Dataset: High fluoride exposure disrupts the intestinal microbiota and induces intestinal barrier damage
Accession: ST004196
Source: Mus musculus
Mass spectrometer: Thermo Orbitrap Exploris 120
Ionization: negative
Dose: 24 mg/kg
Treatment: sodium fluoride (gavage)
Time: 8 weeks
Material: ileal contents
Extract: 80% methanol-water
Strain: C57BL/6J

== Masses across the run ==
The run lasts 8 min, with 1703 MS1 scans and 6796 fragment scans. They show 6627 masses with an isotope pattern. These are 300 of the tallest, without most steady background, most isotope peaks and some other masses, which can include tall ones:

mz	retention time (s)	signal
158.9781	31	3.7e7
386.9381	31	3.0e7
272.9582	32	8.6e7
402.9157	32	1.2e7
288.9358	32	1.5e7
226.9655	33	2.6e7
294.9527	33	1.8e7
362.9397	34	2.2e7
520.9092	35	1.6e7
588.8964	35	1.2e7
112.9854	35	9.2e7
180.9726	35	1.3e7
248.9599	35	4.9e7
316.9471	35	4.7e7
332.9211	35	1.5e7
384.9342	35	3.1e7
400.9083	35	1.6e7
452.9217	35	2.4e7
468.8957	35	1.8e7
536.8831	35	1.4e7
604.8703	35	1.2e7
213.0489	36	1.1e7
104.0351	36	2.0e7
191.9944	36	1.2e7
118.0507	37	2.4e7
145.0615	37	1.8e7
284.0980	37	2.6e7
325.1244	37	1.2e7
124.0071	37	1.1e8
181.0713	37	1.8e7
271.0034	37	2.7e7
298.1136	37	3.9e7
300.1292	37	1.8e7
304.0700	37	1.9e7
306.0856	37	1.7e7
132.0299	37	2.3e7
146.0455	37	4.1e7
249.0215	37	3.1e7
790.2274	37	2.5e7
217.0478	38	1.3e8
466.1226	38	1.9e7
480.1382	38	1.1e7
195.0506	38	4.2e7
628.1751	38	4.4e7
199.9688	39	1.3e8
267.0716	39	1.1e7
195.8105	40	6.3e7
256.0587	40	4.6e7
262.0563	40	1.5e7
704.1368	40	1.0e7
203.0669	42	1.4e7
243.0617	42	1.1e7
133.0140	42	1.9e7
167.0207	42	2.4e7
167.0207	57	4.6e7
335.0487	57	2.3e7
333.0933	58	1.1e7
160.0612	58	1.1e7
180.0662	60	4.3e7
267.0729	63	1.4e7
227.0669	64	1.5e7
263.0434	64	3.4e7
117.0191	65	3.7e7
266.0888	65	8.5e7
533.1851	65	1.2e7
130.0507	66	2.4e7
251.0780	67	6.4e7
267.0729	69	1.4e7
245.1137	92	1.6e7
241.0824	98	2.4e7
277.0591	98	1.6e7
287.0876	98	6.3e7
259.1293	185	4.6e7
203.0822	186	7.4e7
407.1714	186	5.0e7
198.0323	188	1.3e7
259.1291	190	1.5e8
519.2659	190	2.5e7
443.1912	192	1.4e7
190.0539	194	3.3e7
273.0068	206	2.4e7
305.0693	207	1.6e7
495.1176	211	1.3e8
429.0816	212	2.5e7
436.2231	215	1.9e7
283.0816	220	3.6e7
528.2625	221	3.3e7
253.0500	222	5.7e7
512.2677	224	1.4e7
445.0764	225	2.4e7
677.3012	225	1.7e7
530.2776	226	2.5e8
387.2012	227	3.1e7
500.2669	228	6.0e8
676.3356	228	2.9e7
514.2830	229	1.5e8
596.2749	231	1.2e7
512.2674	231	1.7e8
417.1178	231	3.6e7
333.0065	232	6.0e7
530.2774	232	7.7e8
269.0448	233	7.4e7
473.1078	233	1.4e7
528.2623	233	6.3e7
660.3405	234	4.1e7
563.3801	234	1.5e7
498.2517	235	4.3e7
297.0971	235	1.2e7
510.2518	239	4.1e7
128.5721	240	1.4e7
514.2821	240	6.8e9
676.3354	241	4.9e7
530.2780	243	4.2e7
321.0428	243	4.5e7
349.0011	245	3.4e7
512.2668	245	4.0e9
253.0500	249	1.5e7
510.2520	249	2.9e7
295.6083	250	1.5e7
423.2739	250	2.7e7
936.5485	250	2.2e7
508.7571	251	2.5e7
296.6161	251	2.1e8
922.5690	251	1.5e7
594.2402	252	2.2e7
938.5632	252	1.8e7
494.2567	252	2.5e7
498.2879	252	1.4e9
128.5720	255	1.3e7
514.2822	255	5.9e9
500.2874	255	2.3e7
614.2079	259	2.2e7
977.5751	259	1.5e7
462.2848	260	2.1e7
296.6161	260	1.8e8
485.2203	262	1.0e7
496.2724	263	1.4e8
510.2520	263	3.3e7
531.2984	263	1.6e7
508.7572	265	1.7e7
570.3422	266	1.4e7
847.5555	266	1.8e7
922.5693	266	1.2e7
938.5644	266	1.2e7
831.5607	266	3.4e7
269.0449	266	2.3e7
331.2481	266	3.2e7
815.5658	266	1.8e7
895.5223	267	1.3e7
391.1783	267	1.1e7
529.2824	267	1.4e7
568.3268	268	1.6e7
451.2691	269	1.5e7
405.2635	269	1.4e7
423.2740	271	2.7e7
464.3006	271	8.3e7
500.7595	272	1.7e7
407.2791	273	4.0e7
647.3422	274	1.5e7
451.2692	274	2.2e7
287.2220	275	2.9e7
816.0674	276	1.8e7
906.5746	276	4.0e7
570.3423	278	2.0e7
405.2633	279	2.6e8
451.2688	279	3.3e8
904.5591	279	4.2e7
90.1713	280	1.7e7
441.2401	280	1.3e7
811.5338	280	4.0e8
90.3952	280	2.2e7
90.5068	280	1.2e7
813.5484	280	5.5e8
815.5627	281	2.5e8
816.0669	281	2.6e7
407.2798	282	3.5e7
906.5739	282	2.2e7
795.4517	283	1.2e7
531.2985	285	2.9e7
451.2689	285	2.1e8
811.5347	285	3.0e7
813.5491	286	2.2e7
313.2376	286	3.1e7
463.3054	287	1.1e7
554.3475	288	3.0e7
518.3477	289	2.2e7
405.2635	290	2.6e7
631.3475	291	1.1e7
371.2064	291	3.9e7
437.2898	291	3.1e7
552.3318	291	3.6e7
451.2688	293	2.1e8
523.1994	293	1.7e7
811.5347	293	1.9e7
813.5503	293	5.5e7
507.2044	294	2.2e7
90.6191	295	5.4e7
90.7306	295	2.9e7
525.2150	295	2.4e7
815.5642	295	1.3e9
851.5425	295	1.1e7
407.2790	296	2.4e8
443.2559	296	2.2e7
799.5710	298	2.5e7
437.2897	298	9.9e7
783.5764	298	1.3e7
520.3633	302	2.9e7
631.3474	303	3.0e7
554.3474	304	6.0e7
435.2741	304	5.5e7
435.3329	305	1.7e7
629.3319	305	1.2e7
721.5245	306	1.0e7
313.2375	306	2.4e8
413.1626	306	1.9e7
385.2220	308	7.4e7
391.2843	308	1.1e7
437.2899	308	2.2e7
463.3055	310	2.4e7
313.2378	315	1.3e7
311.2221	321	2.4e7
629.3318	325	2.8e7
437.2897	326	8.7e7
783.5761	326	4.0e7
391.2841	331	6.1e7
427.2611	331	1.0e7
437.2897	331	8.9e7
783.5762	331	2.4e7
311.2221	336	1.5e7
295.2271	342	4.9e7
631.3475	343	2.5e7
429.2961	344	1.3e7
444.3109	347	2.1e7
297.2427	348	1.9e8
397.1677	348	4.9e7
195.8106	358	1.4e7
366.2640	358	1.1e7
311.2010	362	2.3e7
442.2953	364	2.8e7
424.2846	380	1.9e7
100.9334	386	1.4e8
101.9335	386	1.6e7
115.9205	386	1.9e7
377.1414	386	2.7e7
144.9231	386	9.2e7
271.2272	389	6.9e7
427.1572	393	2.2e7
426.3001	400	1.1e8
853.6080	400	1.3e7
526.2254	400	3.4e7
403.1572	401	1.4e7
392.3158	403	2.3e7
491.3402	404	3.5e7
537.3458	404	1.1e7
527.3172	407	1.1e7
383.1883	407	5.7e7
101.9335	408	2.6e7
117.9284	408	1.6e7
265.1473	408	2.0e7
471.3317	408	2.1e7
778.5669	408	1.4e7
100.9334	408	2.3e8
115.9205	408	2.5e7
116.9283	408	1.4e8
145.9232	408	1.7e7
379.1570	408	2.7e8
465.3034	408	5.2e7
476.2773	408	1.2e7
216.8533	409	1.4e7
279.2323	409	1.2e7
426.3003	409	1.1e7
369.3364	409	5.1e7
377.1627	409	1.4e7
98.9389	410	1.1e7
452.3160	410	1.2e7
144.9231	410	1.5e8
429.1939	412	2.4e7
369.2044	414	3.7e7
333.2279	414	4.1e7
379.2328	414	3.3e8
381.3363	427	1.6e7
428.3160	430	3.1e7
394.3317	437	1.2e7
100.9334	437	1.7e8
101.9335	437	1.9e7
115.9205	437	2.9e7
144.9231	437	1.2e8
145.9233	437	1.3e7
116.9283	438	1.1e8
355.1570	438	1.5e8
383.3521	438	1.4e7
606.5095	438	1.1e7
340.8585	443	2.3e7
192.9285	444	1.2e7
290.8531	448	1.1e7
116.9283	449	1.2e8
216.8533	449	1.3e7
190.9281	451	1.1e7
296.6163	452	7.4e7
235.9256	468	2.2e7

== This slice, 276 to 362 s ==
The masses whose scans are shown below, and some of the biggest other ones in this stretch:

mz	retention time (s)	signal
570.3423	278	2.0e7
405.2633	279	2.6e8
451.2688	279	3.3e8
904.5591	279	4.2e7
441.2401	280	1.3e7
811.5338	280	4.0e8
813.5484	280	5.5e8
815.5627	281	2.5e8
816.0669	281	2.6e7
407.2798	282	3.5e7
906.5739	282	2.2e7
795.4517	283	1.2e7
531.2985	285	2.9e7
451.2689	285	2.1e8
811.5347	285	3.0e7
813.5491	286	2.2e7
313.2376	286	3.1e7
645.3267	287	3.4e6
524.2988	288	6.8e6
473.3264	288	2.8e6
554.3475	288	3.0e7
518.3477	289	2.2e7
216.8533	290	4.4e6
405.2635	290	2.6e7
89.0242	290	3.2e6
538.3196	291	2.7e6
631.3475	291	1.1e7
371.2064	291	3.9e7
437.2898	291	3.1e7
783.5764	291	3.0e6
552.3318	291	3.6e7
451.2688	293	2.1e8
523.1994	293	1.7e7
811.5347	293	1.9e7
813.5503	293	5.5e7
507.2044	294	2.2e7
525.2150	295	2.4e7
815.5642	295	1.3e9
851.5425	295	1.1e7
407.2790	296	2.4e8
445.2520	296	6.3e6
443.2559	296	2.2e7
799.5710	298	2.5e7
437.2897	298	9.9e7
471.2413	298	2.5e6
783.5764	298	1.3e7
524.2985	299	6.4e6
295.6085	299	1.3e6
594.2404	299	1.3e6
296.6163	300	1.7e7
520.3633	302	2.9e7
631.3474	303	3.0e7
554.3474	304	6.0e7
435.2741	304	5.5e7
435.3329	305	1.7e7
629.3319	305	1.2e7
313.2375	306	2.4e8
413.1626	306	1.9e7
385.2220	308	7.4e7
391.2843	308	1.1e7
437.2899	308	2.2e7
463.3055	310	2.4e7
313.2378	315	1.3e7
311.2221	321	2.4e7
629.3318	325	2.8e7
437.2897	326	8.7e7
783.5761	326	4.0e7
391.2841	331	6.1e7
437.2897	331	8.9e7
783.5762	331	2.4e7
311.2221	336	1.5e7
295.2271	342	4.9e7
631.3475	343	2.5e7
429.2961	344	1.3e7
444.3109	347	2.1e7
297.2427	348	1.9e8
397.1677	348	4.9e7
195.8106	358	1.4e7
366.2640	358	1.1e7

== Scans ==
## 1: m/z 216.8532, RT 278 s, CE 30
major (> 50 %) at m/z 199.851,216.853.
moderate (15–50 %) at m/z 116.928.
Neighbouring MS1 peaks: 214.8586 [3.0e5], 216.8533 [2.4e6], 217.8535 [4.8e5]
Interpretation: Likely inorganic or metal-containing ion.

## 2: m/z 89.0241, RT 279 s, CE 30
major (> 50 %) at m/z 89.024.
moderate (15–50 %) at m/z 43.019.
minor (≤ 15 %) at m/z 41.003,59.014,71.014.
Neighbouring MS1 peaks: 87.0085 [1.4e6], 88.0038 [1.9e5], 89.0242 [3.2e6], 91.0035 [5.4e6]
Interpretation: Assigned ions: 71.014 C3H3O2-, 59.014 C2H3O2-, 43.019 C2H3O-, 41.003 C2HO-. The ion is C3H5O3-.

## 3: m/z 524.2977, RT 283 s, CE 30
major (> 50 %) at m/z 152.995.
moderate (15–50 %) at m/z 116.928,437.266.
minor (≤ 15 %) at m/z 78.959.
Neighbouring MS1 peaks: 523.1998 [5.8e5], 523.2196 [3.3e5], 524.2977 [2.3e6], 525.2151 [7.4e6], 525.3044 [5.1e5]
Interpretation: Peaks explained: 437.266 C21H42O7P-, 152.995 C3H6O5P-, 78.959 O3P-. [M-H]- of LPS 18:0, C24H48NO9P; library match, given at the level the spectrum supports. Belongs to lysophosphatidylserine.

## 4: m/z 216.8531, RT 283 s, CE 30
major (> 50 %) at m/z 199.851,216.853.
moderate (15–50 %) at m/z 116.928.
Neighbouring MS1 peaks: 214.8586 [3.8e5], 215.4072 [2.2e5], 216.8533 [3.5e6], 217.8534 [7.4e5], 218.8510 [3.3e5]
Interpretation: Likely inorganic or metal-containing ion.

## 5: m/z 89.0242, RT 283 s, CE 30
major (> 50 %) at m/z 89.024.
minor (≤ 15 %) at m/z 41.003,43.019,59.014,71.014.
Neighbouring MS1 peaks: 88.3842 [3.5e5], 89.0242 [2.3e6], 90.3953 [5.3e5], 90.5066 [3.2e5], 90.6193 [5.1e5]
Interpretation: Fragments: 71.014 C3H3O2-, 59.014 C2H3O2-, 43.019 C2H3O-, 41.003 C2HO-. The ion is C3H5O3-. May be an in-source fragment.

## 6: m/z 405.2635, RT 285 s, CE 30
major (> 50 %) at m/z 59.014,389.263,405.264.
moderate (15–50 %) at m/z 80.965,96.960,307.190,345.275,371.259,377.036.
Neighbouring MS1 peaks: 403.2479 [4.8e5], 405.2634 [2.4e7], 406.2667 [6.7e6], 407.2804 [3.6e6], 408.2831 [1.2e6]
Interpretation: The ion is C24H37O5-. A better scan would help confirm this.

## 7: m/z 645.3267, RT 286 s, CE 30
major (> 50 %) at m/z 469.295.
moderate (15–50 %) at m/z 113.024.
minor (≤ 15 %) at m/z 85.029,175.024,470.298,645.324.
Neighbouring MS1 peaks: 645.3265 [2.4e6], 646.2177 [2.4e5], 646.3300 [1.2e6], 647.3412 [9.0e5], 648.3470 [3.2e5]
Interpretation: C35H49O11-; most likely C35H50O11 as [M-H]-. No structure assigned.

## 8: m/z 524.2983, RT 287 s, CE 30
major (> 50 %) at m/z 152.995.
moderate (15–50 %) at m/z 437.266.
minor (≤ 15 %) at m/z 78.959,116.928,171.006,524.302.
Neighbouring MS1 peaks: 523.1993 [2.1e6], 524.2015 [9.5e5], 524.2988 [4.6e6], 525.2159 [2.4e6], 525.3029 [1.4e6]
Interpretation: Fragment formulas: 437.266 C21H42O7P-, 171.006 C3H8O6P-, 152.995 C3H6O5P-, 78.959 O3P-. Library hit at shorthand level: LPS 18:0 | C24H48NO9P | [M-H]-. The spectrum gives chain length, not branching or attachment site. Compound class: lysophosphatidylserine.

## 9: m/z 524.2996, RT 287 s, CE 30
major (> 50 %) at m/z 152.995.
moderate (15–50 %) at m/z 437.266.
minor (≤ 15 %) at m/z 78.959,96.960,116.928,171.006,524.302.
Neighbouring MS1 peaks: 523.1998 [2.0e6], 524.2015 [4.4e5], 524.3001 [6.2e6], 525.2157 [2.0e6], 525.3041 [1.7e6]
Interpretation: The precursor loses C3H5NO2 (a serine residue) to 437.266. Characteristic ions: 152.995 glycerophosphate minus water, 78.959 metaphosphate. [M-H]- of LPS 18:0, C24H48NO9P; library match, given at the level the spectrum supports. Branching and the place of the chain on the backbone are not determined. Class: lysophosphatidylserine.

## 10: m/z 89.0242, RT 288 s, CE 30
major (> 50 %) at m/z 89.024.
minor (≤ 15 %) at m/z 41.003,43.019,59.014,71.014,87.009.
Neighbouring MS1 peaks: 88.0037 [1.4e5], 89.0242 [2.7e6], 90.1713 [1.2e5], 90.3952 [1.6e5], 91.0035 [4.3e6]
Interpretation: Fragments: 71.014 C3H3O2-, 59.014 C2H3O2-, 43.019 C2H3O-, 41.003 C2HO-. The ion is C3H5O3-.

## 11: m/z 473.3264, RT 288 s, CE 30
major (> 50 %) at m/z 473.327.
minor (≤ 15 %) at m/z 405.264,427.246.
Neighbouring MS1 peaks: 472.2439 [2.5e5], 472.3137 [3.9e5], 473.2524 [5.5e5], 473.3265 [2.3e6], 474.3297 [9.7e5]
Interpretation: Neutral losses: C5H8 to 405.264. Tentative composition C29H45O5-.

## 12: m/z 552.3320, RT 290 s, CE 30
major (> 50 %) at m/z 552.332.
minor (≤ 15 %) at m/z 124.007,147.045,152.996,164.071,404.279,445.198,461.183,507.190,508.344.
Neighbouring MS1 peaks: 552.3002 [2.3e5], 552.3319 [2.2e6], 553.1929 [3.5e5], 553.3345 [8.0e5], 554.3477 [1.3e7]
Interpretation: Fragment formulas: 508.344 C32H46NO4-, 404.279 C24H38NO4-, 164.071 C9H10NO2-, 147.045 C9H7O2-. C33H46NO6-; most likely C33H47NO6 as [M-H]-. No structure assigned.
Possible structures for C33H47NO6 [M-H]- (probability): CC(CCC(=O)NC(Cc1ccccc1)C(=O)O)C1CCC2C3C(=O)C(O)C4CC(O)CCC4(C)C3CCC12C (in silico): 12%; CC(CCC(=O)NC(Cc1ccccc1)C(=O)O)C1CCC2C3C(O)CC4CC(O)CCC4(C)C3CC(=O)C12C (in silico): 9%; not listed: 79%

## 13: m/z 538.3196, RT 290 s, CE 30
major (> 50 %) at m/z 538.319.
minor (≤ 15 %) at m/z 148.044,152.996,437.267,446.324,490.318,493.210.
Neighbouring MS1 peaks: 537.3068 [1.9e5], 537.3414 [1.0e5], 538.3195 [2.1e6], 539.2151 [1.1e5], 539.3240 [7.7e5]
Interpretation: Likely Met-CA, CSCCC(NC(=O)CCC(C)C1CCC2C3C(O)CC4CC(O)CCC4(C)C3CC(O)C12C)C(=O)O or a close isomer (C29H49NO6S, [M-H]-).

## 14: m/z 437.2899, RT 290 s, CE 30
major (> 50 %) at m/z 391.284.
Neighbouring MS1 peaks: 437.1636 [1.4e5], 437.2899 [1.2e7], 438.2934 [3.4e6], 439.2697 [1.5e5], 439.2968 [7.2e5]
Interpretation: The ion is C25H41O6-.

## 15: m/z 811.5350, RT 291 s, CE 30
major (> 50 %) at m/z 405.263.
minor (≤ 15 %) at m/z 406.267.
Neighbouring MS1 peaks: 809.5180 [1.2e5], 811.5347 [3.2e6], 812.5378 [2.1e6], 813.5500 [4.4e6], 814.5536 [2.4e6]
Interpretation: The ion is C48H75O10-. Likely class: Steroids and steroid derivatives.

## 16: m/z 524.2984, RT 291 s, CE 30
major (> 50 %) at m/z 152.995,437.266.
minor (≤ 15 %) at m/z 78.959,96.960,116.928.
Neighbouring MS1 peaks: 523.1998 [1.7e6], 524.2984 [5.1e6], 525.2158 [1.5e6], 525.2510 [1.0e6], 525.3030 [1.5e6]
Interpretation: Peaks explained: 437.266 C21H42O7P-, 152.995 C3H6O5P-. [M-H]- of LPS 18:0, C24H48NO9P; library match, given at the level the spectrum supports. Branching and the place of the chain on the backbone are not determined. (lysophosphatidylserine)

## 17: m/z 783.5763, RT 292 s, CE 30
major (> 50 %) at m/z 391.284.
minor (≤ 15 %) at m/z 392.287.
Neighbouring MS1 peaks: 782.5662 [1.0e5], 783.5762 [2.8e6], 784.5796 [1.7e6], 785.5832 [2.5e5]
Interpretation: The ion is C48H79O8-. Likely class: Steroids and steroid derivatives.

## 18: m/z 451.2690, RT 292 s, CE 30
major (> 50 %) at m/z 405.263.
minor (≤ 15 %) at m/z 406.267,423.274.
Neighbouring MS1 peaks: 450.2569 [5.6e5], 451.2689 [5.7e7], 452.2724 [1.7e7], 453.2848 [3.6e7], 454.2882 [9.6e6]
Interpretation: Assigned product ions: 423.274 C24H39O6-, 405.263 C24H37O5-. The ion is C25H39O7-. Likely class: Steroids and steroid derivatives.

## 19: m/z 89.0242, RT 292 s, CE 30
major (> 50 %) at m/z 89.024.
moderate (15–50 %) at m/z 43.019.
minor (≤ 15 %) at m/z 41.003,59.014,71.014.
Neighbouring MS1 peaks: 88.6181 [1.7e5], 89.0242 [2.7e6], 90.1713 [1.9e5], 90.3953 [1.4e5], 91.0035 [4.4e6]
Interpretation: Fragment formulas: 71.014 C3H3O2-, 59.014 C2H3O2-, 43.019 C2H3O-. The ion is C3H5O3-.

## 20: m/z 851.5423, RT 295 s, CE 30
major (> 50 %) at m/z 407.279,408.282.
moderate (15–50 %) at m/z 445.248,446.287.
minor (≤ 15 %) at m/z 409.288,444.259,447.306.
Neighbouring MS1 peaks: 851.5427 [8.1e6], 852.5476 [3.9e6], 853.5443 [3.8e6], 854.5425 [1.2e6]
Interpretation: The ion is C48H80ClO10-. This ion alone may not settle the call.

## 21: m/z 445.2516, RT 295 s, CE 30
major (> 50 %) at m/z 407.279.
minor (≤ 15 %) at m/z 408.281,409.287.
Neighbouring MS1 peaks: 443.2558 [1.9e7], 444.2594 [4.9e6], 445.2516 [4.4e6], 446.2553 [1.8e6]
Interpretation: [M+Cl]- of C24H40O5; a weak lead is cholic acid, CC(CCC(=O)O)C1CCC2C3C(O)CC4CC(O)CCC4(C)C3CC(O)C12C or something close to it. What was isolated is the M+2 isotope of that ion.

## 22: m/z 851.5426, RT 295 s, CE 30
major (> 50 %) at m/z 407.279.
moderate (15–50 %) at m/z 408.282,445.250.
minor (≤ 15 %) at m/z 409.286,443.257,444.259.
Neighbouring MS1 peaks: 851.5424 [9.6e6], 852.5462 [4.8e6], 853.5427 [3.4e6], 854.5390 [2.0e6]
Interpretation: The ion is C48H80ClO10-. This ion alone may not settle the call.

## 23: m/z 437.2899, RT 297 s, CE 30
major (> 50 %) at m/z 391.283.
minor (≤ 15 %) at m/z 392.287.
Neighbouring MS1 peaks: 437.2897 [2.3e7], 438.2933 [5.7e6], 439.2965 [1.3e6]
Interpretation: The ion is C25H41O6-.

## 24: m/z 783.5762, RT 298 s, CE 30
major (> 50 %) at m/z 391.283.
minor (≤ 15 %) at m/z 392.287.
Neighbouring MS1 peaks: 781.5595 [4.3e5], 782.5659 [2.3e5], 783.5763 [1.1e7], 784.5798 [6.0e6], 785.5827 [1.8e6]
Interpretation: The ion is C48H79O8-.

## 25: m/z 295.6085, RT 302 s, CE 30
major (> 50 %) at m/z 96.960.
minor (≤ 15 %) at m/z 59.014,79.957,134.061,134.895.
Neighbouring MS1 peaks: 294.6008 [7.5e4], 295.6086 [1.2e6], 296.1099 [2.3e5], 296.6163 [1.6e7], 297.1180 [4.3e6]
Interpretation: Likely inorganic or metal-containing ion.

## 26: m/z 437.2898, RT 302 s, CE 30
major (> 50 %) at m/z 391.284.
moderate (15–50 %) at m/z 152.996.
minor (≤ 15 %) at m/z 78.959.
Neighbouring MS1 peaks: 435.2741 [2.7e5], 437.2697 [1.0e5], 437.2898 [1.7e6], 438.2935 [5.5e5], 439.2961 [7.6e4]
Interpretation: Neutral losses: CH2O2 to 391.284. The ion is C25H41O6-. Likely class: Steroids and steroid derivatives. A better scan would help confirm this.

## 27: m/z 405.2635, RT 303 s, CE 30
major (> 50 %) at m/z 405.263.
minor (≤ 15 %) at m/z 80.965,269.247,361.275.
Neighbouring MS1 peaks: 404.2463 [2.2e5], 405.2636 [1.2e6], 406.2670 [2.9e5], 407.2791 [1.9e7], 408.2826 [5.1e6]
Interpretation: C24H37O5-; most likely C24H38O5 as [M-H]-. No structure assigned.
Possible structures for C24H38O5 [M-H]- (probability): 3-Dehydrocholic acid, CC(CCC(=O)O)C1CCC2C3C(O)CC4CC(=O)CCC4(C)C3CC(O)C12C: 11%; not listed: 89%

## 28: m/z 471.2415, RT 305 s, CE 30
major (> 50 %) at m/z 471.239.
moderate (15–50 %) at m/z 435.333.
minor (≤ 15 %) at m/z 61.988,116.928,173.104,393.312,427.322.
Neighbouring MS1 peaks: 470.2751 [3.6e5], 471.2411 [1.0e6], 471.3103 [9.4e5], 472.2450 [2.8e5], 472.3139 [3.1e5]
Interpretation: The ion is C24H39O7S-. A better scan would help confirm this. The spectrum may be mixed.

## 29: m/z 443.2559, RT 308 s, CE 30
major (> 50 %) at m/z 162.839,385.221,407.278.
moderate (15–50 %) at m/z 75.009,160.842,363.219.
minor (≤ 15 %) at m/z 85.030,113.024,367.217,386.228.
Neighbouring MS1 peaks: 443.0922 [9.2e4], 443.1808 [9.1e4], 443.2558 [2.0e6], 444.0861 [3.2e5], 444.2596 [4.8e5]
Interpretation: Neutral losses: HCl to 407.278. Peaks explained: 407.278 C24H39O5-, 113.024 C5H5O3-, 75.009 C2H3O3-. The ion is C24H40ClO5-. Much of the strong signal is not assigned to this ion.

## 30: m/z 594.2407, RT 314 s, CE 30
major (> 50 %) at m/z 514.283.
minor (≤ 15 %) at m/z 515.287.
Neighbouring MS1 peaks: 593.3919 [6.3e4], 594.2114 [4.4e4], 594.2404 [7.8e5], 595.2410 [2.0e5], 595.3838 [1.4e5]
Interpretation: Neutral losses: SO3 to 514.283. Tentative composition C26H44NO10S2-.

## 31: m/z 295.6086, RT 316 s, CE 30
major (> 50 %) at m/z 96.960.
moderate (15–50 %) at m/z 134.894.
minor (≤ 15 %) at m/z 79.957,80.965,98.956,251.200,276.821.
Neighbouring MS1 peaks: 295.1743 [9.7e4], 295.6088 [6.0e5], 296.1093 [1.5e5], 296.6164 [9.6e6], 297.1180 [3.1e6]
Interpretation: Likely inorganic or metal-containing ion.

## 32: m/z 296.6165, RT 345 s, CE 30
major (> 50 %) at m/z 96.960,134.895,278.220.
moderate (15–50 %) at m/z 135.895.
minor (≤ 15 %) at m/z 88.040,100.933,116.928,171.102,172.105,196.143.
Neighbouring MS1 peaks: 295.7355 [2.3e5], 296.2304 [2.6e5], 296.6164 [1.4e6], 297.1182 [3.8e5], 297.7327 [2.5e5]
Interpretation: Likely inorganic or metal-containing ion.

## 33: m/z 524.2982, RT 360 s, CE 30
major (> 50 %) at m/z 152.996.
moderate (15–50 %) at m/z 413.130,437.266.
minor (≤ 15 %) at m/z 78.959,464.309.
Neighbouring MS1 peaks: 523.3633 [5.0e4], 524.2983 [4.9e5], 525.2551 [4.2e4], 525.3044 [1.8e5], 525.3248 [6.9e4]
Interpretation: Fragments: 437.266 C21H42O7P-, 152.996 C3H6O5P-, 78.959 O3P-. Tentatively the lipid LPS 18:0 (C24H48NO9P, [M-H]-).

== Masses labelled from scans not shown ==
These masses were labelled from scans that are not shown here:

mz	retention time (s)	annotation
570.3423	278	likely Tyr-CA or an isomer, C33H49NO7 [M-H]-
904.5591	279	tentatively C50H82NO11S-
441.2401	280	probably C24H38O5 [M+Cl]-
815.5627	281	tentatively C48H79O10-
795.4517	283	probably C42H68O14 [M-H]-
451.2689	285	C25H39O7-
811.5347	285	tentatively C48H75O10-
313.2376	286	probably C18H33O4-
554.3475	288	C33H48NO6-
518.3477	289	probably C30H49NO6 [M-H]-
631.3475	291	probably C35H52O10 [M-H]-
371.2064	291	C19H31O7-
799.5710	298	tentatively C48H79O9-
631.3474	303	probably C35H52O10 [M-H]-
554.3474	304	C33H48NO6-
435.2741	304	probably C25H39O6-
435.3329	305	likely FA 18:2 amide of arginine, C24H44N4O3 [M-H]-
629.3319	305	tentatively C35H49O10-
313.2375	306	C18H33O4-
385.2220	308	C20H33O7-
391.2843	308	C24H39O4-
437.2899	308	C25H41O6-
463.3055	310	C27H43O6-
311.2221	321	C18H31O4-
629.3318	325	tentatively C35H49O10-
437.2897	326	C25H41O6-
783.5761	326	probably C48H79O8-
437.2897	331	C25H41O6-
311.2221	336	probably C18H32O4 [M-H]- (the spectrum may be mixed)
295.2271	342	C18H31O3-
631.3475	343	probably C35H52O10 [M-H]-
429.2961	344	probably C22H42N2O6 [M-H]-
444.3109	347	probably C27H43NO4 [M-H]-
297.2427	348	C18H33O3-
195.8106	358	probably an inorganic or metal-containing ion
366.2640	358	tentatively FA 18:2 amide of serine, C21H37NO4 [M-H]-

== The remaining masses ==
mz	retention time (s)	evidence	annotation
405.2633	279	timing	probably [M-H]- of the molecule that gives 441.2401 (C24H38O5)
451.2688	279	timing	probably [M+HCOO]- of the molecule that gives 441.2401 (C24H38O5)
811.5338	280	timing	probably [2M-H]- of the molecule that gives 441.2401 (C24H38O5)
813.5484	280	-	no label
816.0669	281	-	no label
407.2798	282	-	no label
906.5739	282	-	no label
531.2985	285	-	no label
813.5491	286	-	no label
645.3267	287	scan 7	probably C35H50O11 [M-H]-
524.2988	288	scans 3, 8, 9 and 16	putatively LPS 18:0, C24H48NO9P [M-H]-
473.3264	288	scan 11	tentatively C29H45O5-
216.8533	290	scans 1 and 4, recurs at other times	probably an inorganic or metal-containing ion (perhaps background, or a peak's tail)
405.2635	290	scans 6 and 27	probably C24H38O5 [M-H]-
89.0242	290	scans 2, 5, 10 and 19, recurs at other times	C3H5O3- (perhaps background, or a peak's tail)
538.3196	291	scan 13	likely Met-CA or an isomer, C29H49NO6S [M-H]-
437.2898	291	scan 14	C25H41O6-
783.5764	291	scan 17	C48H79O8-
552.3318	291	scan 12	probably C33H47NO6 [M-H]-
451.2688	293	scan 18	C25H39O7-
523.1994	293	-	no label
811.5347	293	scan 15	C48H75O10-
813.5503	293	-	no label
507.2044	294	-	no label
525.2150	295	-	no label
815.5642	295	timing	probably [2M-H]- of the molecule that gives 443.2559 (C24H40O5)
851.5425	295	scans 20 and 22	probably C48H80ClO10-
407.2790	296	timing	probably [M-H]- of the molecule that gives 443.2559 (C24H40O5)
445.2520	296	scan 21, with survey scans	probably an isotope peak of 443.2559
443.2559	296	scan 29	probably C24H40ClO5- (the spectrum may be mixed), which with 407.2790 and 815.5642 fits [M+Cl]- of C24H40O5
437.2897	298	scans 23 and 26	probably C25H41O6-
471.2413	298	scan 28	probably C24H39O7S- (the spectrum may be mixed)
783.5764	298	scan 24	probably C48H79O8-
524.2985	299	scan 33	tentatively LPS 18:0, C24H48NO9P [M-H]-
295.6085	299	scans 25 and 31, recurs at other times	probably an inorganic or metal-containing ion (perhaps background, or a peak's tail)
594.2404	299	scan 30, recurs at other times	tentatively C26H44NO10S2- (perhaps background, or a peak's tail)
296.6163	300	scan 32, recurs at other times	probably an inorganic or metal-containing ion (perhaps background, or a peak's tail)
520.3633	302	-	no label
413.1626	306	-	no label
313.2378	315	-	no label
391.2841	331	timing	probably [M-H]- of the molecule that gives 437.2897 (C24H40O4)
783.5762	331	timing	probably [2M-H]- of the molecule that gives 437.2897 (C24H40O4)
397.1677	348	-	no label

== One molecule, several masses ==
- At 280 s, 4 masses probably come from one molecule, C24H38O5: 441.2401 [M+Cl]-, 405.2633 [M-H]-, 451.2688 [M+HCOO]- and 811.5338 [2M-H]-.
- At 296 s, 3 masses probably come from one molecule, C24H40O5: 443.2559 [M+Cl]-, 407.2790 [M-H]- and 815.5642 [2M-H]-.
- At 331 s, 3 masses probably come from one molecule, C24H40O4: 437.2897 [M+HCOO]-, 391.2841 [M-H]- and 783.5762 [2M-H]-.